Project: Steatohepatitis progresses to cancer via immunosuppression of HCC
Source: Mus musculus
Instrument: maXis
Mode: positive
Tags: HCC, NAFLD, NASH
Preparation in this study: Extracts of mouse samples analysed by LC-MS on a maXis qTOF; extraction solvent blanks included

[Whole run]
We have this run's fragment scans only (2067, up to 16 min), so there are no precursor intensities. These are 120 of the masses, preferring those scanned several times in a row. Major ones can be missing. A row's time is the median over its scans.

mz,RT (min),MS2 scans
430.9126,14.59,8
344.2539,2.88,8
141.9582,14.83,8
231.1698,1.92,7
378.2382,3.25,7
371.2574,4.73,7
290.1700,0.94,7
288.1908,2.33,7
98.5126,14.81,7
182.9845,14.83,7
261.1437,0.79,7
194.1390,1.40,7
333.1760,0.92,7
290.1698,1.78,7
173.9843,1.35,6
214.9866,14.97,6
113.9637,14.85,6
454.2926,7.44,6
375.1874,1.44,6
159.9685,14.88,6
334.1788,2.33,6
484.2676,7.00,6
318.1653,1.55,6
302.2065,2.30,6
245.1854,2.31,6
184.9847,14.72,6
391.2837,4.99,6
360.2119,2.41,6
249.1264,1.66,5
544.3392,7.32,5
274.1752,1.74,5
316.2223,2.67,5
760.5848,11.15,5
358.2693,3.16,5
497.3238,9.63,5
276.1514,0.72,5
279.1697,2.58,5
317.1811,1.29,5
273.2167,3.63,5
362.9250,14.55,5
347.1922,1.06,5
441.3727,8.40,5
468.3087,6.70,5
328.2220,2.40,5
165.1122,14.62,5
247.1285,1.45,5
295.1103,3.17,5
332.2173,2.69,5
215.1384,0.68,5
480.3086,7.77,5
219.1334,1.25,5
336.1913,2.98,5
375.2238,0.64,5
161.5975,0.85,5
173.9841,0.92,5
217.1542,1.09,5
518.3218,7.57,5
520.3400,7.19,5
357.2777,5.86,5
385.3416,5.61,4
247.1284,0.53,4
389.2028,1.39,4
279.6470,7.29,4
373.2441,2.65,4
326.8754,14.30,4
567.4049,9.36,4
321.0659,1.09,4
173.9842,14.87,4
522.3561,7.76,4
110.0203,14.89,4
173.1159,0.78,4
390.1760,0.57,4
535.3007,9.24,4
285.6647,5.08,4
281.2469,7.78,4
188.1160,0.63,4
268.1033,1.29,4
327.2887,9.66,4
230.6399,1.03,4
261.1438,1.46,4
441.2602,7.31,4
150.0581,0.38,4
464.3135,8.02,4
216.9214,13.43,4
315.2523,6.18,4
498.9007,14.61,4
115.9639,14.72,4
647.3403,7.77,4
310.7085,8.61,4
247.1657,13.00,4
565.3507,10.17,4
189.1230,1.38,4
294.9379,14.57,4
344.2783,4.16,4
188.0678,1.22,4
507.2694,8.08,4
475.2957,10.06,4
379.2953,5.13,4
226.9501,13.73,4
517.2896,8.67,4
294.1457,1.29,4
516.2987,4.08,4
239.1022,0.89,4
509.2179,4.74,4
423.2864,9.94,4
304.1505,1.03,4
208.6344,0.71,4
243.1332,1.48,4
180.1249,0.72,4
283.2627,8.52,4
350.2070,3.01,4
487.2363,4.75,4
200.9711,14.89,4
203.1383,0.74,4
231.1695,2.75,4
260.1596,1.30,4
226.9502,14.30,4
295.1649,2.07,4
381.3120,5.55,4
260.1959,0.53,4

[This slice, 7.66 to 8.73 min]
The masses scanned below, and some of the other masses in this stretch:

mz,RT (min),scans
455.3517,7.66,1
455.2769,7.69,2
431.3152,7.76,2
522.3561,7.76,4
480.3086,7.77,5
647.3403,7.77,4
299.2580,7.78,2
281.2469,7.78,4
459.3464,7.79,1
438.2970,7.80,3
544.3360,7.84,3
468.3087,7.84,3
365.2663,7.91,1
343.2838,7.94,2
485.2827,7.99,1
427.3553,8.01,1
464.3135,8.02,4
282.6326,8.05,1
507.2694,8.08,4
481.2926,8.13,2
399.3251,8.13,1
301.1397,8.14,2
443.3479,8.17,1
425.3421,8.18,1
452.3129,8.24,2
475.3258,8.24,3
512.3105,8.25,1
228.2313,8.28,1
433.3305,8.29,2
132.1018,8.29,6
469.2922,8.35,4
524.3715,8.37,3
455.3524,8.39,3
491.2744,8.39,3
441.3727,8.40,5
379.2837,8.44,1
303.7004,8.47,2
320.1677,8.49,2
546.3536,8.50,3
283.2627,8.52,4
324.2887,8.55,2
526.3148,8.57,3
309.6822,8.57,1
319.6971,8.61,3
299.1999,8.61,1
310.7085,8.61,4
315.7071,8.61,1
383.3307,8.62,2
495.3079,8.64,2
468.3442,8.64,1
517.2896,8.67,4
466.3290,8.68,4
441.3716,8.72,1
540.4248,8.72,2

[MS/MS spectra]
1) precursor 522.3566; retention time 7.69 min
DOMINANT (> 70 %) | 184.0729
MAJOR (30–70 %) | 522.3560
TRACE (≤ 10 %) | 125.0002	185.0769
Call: The ion is C26H53NO7P+. Estimated probability 1.00. Class: Glycerophospholipids.
Annotated peaks:
  m/z 125.0002 C2H6O4P+
  m/z 184.0729 C5H15NO4P+
  m/z 522.3560 precursor

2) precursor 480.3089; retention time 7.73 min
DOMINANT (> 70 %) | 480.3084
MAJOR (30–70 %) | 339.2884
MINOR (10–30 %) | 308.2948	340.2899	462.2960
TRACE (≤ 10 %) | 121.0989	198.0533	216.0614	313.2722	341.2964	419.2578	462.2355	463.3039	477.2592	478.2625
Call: [M+H]+ of LPE 18:1, C23H46NO7P (rule-based lipid annotation). Double-bond position and branching are not determined.
Annotated peaks:
  m/z 198.0533 C5H13NO5P+
  m/z 216.0614 C5H15NO6P+
  m/z 308.2948 C20H38NO+
  m/z 313.2722 C19H37O3+
  m/z 339.2884 C21H39O3+
  m/z 462.2960 C23H45NO6P+
  m/z 480.3084 precursor

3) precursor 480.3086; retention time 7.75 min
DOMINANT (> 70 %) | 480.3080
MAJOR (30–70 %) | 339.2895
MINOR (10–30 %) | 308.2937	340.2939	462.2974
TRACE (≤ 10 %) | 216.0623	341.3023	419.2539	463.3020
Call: [M+H]+ of LPE 18:1, C23H46NO7P (rule-based lipid annotation).
Annotated peaks:
  m/z 216.0623 C5H15NO6P+
  m/z 308.2937 C20H38NO+
  m/z 339.2895 C21H39O3+
  m/z 419.2539 C21H40O6P+
  m/z 462.2974 C23H45NO6P+
  m/z 480.3080 precursor

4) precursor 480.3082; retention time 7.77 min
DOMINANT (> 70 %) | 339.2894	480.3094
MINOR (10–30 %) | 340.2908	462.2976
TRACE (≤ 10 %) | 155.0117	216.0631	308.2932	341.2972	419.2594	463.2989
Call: Level 3: LPE 18:1 | C23H46NO7P | [M+H]+. The chain is known only by its carbons and double bonds.
Annotated peaks:
  m/z 216.0631 C5H15NO6P+
  m/z 308.2932 C20H38NO+
  m/z 339.2894 C21H39O3+
  m/z 462.2976 C23H45NO6P+
  m/z 480.3094 precursor

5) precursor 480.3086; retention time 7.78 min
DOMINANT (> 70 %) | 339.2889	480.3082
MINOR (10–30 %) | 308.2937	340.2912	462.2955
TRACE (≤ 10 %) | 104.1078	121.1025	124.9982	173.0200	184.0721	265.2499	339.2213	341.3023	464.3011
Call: LPE 18:1, C23H46NO7P, [M+H]+; lysophosphatidylethanolamine by its class-specific fragments.
Annotated peaks:
  m/z 308.2937 C20H38NO+
  m/z 339.2889 C21H39O3+
  m/z 462.2955 C23H45NO6P+
  m/z 480.3082 precursor

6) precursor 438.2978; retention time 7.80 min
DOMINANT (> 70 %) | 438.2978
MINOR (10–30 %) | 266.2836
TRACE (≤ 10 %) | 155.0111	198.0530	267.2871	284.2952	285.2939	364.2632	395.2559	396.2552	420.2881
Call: C21H44NO6P, [M+H]+: LPE O-16:1 or an isomer (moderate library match). (ether lysophosphatidylethanolamine).
Annotated peaks:
  m/z 198.0530 C5H13NO5P+
  m/z 266.2836 C18H36N+
  m/z 284.2952 C18H38NO+
  m/z 420.2881 C21H43NO5P+
  m/z 438.2978 precursor

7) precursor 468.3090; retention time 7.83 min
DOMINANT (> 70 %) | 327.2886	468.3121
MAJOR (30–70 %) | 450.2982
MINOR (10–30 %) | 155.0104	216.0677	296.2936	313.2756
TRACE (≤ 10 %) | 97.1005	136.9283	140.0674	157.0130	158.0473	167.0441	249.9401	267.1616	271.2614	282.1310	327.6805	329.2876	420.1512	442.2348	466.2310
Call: Lipid: LPE 17:0 (C22H46NO7P, [M+H]+). Branching and the place of the chain on the backbone are not determined.
Annotated peaks:
  m/z 97.1005 C7H13+
  m/z 155.0104 C3H8O5P+
  m/z 271.2614 C17H35O2+
  m/z 296.2936 C19H38NO+
  m/z 327.2886 C20H39O3+
  m/z 450.2982 C22H45NO6P+
  m/z 468.3121 precursor

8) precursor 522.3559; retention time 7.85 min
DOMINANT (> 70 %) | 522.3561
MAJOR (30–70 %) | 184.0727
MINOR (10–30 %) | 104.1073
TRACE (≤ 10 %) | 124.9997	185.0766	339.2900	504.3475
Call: [M+H]+ of LPC 18:1, C26H52NO7P (rule-based lipid annotation).
Annotated peaks:
  m/z 104.1073 C5H14NO+
  m/z 124.9997 C2H6O4P+
  m/z 184.0727 C5H15NO4P+
  m/z 522.3561 precursor

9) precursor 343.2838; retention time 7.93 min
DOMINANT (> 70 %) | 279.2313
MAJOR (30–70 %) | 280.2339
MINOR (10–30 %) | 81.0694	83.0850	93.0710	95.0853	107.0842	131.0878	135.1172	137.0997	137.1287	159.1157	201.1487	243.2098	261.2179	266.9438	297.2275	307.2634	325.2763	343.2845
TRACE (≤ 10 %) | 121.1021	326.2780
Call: The ion is C20H39O4+. Estimated probability 0.94. Class: Fatty Acyls.
Annotated peaks:
  m/z 81.0694 C6H9+
  m/z 83.0850 C6H11+
  m/z 95.0853 C7H11+
  m/z 135.1172 C10H15+
  m/z 159.1157 C12H15+
  m/z 201.1487 C11H21O3+
  m/z 243.2098 C18H27+
  m/z 279.2313 C18H31O2+
  m/z 307.2634 C20H35O2+
  m/z 343.2845 precursor

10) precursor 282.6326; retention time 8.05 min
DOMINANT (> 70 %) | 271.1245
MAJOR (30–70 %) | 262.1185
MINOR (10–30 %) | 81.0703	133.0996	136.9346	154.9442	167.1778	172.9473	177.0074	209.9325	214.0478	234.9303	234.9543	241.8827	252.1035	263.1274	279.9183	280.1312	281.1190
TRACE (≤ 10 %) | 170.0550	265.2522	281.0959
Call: Low-mass fragments fit 81.0703 C6H9+.

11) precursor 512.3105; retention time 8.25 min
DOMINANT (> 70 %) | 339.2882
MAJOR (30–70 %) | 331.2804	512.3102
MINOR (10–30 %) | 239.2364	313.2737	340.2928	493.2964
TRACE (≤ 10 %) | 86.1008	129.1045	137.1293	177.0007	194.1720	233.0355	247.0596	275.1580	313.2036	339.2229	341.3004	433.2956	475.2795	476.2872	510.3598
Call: Tentatively the lipid LPE O-20:3 (C25H48NO6P, [M+Na]+). This ion alone may not settle the call. Estimated probability 0.51.
Annotated peaks:
  m/z 239.2364 C16H31O+
  m/z 313.2737 C19H37O3+
  m/z 512.3102 precursor

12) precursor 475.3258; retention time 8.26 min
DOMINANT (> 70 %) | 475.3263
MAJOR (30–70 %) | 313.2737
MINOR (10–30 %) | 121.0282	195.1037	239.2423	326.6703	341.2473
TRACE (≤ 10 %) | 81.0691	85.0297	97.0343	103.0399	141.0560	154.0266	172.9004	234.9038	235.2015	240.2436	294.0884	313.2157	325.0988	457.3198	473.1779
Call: Best ion formula, uncertain: C25H47O8+.

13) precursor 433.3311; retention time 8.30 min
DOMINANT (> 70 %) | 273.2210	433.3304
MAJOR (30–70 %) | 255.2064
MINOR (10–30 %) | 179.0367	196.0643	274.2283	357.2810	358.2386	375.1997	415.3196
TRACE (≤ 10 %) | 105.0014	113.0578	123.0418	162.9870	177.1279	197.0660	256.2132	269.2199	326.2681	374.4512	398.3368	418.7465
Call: The ion is C27H45O4+. Estimated probability 0.92.
Annotated peaks:
  m/z 177.1279 C12H17O+
  m/z 273.2210 C19H29O+
  m/z 274.2283 C19H30O+•
  m/z 415.3196 C27H43O3+
  m/z 433.3304 precursor
Structure candidates for C27H44O4 [M+H]+, most likely first:
  CC1COC(C2(O)OC3CC4C5CCC6CC(O)CCC6(C)C5CCC4(C)C3C2C)C1: 0.14
  CC1COC2(OC3CC4C5CCC6CC(O)CCC6(C)C5CCC4(C)C3C2C)C(O)C1: 0.10
  Barbourgenin, CC1C2C(CC3C4CCC5CC(O)CCC5(C)C4CCC32C)OC12CCC(CO)CO2: 0.08
  CC1COC2(OC3CC4C5CCC6CC(O)CCC6(C)C5CCC4(C)C3C2C)C1CO: 0.07
  CC1C2C(CC3C4CCC5CC(O)CCC5(C)C4CCC32C)OC12CCC(C)(CO)O2: 0.03
  none of these: 0.58

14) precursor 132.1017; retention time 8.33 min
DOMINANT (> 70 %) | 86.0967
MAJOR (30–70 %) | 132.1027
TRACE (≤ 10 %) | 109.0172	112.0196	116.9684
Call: C6H14NO2+; most likely C6H13NO2 as [M+H]+. No structure assigned. Estimated probability 0.98. Class: Carboxylic acids and derivatives.
Annotated peaks:
  m/z 86.0967 C5H12N+
  m/z 132.1027 precursor

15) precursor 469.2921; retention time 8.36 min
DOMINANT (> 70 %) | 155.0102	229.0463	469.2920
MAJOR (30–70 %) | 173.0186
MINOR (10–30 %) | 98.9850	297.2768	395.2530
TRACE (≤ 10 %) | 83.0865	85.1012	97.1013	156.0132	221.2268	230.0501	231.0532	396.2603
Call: [M+H]+ of LPG O-16:1, C22H45O8P. Estimated probability 0.93.
Annotated peaks:
  m/z 85.1012 C6H13+
  m/z 97.1013 C7H13+
  m/z 98.9850 H4O4P+
  m/z 155.0102 C3H8O5P+
  m/z 221.2268 C16H29+
  m/z 229.0463 C6H14O7P+
  m/z 297.2768 C19H37O2+
  m/z 395.2530 C19H40O6P+
  m/z 469.2920 precursor

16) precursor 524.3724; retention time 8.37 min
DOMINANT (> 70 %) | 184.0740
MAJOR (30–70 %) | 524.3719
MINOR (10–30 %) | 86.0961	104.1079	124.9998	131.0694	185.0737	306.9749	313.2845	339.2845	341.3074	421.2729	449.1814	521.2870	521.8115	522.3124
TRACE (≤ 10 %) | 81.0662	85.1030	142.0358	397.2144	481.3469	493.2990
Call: Lipid: LPC 18:0 (C26H54NO7P, [M+H]+).
Annotated peaks:
  m/z 86.0961 C5H12N+
  m/z 124.9998 C2H6O4P+
  m/z 131.0694 C6H11O3+
  m/z 184.0740 C5H15NO4P+
  m/z 341.3074 C24H39N+•
  m/z 524.3719 precursor

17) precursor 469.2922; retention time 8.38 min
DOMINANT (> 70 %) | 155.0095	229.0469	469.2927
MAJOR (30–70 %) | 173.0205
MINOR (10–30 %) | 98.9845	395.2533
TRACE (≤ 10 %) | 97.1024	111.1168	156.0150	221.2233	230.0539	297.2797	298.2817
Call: [M+H]+ of LPG O-16:1, C22H45O8P. Estimated probability 0.94.
Annotated peaks:
  m/z 98.9845 H4O4P+
  m/z 155.0095 C3H8O5P+
  m/z 173.0205 C3H10O6P+
  m/z 229.0469 C6H14O7P+
  m/z 297.2797 C19H37O2+
  m/z 395.2533 C19H40O6P+
  m/z 469.2927 precursor

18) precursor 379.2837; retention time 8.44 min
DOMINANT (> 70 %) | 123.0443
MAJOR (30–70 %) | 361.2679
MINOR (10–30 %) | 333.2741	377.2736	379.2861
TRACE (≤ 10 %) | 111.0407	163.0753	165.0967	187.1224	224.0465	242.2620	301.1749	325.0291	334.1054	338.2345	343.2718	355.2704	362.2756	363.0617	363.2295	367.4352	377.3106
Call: The ion is C23H39O4+. Estimated probability 0.98.
Annotated peaks:
  m/z 123.0443 C7H7O2+
  m/z 163.0753 C10H11O2+
  m/z 379.2861 precursor

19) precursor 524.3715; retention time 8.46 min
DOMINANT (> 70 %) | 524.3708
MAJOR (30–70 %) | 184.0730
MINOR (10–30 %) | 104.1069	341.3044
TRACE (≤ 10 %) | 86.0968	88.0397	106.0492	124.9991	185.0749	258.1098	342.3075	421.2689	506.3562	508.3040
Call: Level 3: LPC 18:0 | C26H54NO7P | [M+H]+.
Annotated peaks:
  m/z 104.1069 C5H14NO+
  m/z 106.0492 C3H8NO3+
  m/z 124.9991 C2H6O4P+
  m/z 184.0730 C5H15NO4P+
  m/z 341.3044 C21H41O3+
  m/z 524.3708 precursor

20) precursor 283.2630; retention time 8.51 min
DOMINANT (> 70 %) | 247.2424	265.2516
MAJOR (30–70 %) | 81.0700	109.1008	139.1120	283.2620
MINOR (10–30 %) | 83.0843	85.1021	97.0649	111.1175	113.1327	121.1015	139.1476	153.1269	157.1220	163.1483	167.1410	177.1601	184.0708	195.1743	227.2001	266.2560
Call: C18H35O2+; most likely C18H34O2 as [M+H]+. No structure assigned. Estimated probability 1.00.
Annotated peaks:
  m/z 81.0700 C6H9+
  m/z 97.0649 C6H9O+
  m/z 109.1008 C8H13+
  m/z 111.1175 C8H15+
  m/z 113.1327 C8H17+
  m/z 121.1015 C9H13+
  m/z 139.1120 C9H15O+
  m/z 139.1476 C10H19+
  m/z 153.1269 C10H17O+
  m/z 157.1220 C9H17O2+
  m/z 195.1743 C13H23O+
  m/z 227.2001 C14H27O2+
  m/z 247.2424 C18H31+
  m/z 265.2516 C18H33O+
  m/z 283.2620 precursor

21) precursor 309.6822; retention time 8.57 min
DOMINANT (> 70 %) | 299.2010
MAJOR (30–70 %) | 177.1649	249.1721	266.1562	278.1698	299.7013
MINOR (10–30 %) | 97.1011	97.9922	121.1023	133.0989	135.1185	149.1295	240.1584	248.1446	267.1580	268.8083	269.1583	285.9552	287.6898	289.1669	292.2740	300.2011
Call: Low-mass fragments fit 97.1011 C7H13+.

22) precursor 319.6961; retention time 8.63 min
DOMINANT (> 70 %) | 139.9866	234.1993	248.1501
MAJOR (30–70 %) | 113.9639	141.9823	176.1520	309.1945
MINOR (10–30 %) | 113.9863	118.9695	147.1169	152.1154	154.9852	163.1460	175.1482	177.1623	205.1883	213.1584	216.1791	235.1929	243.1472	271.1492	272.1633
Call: Not annotated.

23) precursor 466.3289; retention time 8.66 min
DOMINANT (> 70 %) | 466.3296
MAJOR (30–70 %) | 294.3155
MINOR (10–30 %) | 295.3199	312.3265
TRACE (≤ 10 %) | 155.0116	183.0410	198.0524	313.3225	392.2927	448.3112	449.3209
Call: C23H49NO6P+; most likely C23H48NO6P as [M+H]+. No structure assigned. Estimated probability 0.96. Class: Glycerophospholipids.
Annotated peaks:
  m/z 294.3155 C20H40N+
  m/z 312.3265 C20H42NO+
  m/z 392.2927 C20H43NO4P+
  m/z 466.3296 precursor
Structure candidates for C23H48NO6P [M+H]+, most likely first:
  CCCCCCCCC=CCCCCCCCCNCCOP(=O)(O)OCC(O)CO (in silico): 0.09
  none of these: 0.91

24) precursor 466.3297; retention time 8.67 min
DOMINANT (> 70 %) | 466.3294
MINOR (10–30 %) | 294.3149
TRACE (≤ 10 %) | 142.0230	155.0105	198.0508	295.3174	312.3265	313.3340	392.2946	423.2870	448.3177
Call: C23H49NO6P+; most likely C23H48NO6P as [M+H]+. No structure assigned. Estimated probability 0.97. Class: Glycerophospholipids.
Annotated peaks:
  m/z 155.0105 C3H8O5P+
  m/z 294.3149 C20H40N+
  m/z 312.3265 C20H42NO+
  m/z 423.2870 C21H44O6P+
  m/z 448.3177 C23H47NO5P+
  m/z 466.3294 precursor
Structure candidates for C23H48NO6P [M+H]+, most likely first:
  CCCCCCCCC=CCCCCCCCCNCCOP(=O)(O)OCC(O)CO (in silico): 0.09
  none of these: 0.91

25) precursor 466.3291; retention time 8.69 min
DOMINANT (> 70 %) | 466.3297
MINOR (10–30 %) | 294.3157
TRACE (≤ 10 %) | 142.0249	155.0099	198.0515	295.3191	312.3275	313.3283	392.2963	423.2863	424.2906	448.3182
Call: C23H49NO6P+; most likely C23H48NO6P as [M+H]+. No structure assigned. Estimated probability 0.97. Class: Glycerophospholipids.
Annotated peaks:
  m/z 155.0099 C3H8O5P+
  m/z 294.3157 C20H40N+
  m/z 423.2863 C21H44O6P+
  m/z 448.3182 C23H47NO5P+
  m/z 466.3297 precursor
Structure candidates for C23H48NO6P [M+H]+, most likely first:
  CCCCCCCCC=CCCCCCCCCNCCOP(=O)(O)OCC(O)CO (in silico): 0.09
  none of these: 0.91

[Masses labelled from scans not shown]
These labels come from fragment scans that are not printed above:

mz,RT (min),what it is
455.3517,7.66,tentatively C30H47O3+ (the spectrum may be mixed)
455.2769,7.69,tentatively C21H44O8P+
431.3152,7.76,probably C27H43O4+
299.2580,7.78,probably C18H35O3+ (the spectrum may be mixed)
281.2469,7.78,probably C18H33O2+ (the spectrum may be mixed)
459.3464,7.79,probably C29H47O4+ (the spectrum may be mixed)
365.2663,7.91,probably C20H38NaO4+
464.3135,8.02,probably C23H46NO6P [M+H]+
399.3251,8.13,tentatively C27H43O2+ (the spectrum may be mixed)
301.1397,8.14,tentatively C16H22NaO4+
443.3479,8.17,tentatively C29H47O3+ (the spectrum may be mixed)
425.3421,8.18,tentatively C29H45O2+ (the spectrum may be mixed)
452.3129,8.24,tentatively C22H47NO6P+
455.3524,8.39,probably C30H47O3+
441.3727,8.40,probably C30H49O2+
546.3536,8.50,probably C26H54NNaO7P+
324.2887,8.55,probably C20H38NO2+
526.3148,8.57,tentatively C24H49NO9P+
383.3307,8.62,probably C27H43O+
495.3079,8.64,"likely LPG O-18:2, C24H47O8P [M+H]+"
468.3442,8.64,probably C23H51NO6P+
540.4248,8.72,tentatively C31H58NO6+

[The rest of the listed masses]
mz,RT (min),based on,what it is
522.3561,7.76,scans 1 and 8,"LPC 18:1, C26H52NO7P [M+H]+"
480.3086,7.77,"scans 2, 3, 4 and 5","LPE 18:1, C23H46NO7P [M+H]+"
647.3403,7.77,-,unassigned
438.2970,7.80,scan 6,"tentatively LPE O-16:1 or an isomer, C21H44NO6P [M+H]+"
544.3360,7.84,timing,probably [M+Na]+ of the molecule that gives 522.3561 (LPC 18:1)
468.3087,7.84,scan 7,"LPE 17:0, C22H46NO7P [M+H]+"
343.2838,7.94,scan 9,C20H39O4+
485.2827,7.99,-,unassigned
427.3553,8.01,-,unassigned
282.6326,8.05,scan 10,unassigned
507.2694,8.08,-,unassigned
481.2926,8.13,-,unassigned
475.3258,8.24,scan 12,tentatively C25H47O8+
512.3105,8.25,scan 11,"tentatively LPE O-20:3, C25H48NO6P [M+Na]+"
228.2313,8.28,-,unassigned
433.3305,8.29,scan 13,C27H45O4+
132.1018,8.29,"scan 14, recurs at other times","probably C6H13NO2 [M+H]+ (perhaps background, or a peak's tail)"
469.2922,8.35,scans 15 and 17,"LPG O-16:1, C22H45O8P [M+H]+"
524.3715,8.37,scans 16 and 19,"LPC 18:0, C26H54NO7P [M+H]+"
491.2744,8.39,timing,probably [M+Na]+ of the molecule that gives 469.2922 (LPG O-16:1)
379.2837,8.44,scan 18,C23H39O4+
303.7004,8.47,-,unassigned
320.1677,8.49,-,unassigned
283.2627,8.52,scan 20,probably C18H34O2 [M+H]+
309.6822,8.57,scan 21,unassigned
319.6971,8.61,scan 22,unassigned
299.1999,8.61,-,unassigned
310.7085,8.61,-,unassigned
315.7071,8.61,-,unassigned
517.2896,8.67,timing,probably [M+Na]+ of the molecule that gives 495.3079 (likely LPG O-18:2)
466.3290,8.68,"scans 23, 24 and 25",probably C23H48NO6P [M+H]+
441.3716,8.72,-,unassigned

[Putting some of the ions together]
- At 7.76 min, 2 masses probably come from one molecule, LPC 18:1 (C26H52NO7P): 522.3561 [M+H]+ and 544.3360 [M+Na]+.
- At 8.35 min, 2 masses probably come from one molecule, LPG O-16:1 (C22H45O8P): 469.2922 [M+H]+ and 491.2744 [M+Na]+.
- At 8.64 min, 2 masses probably come from one molecule, likely LPG O-18:2 (C24H47O8P): 495.3079 [M+H]+ and 517.2896 [M+Na]+.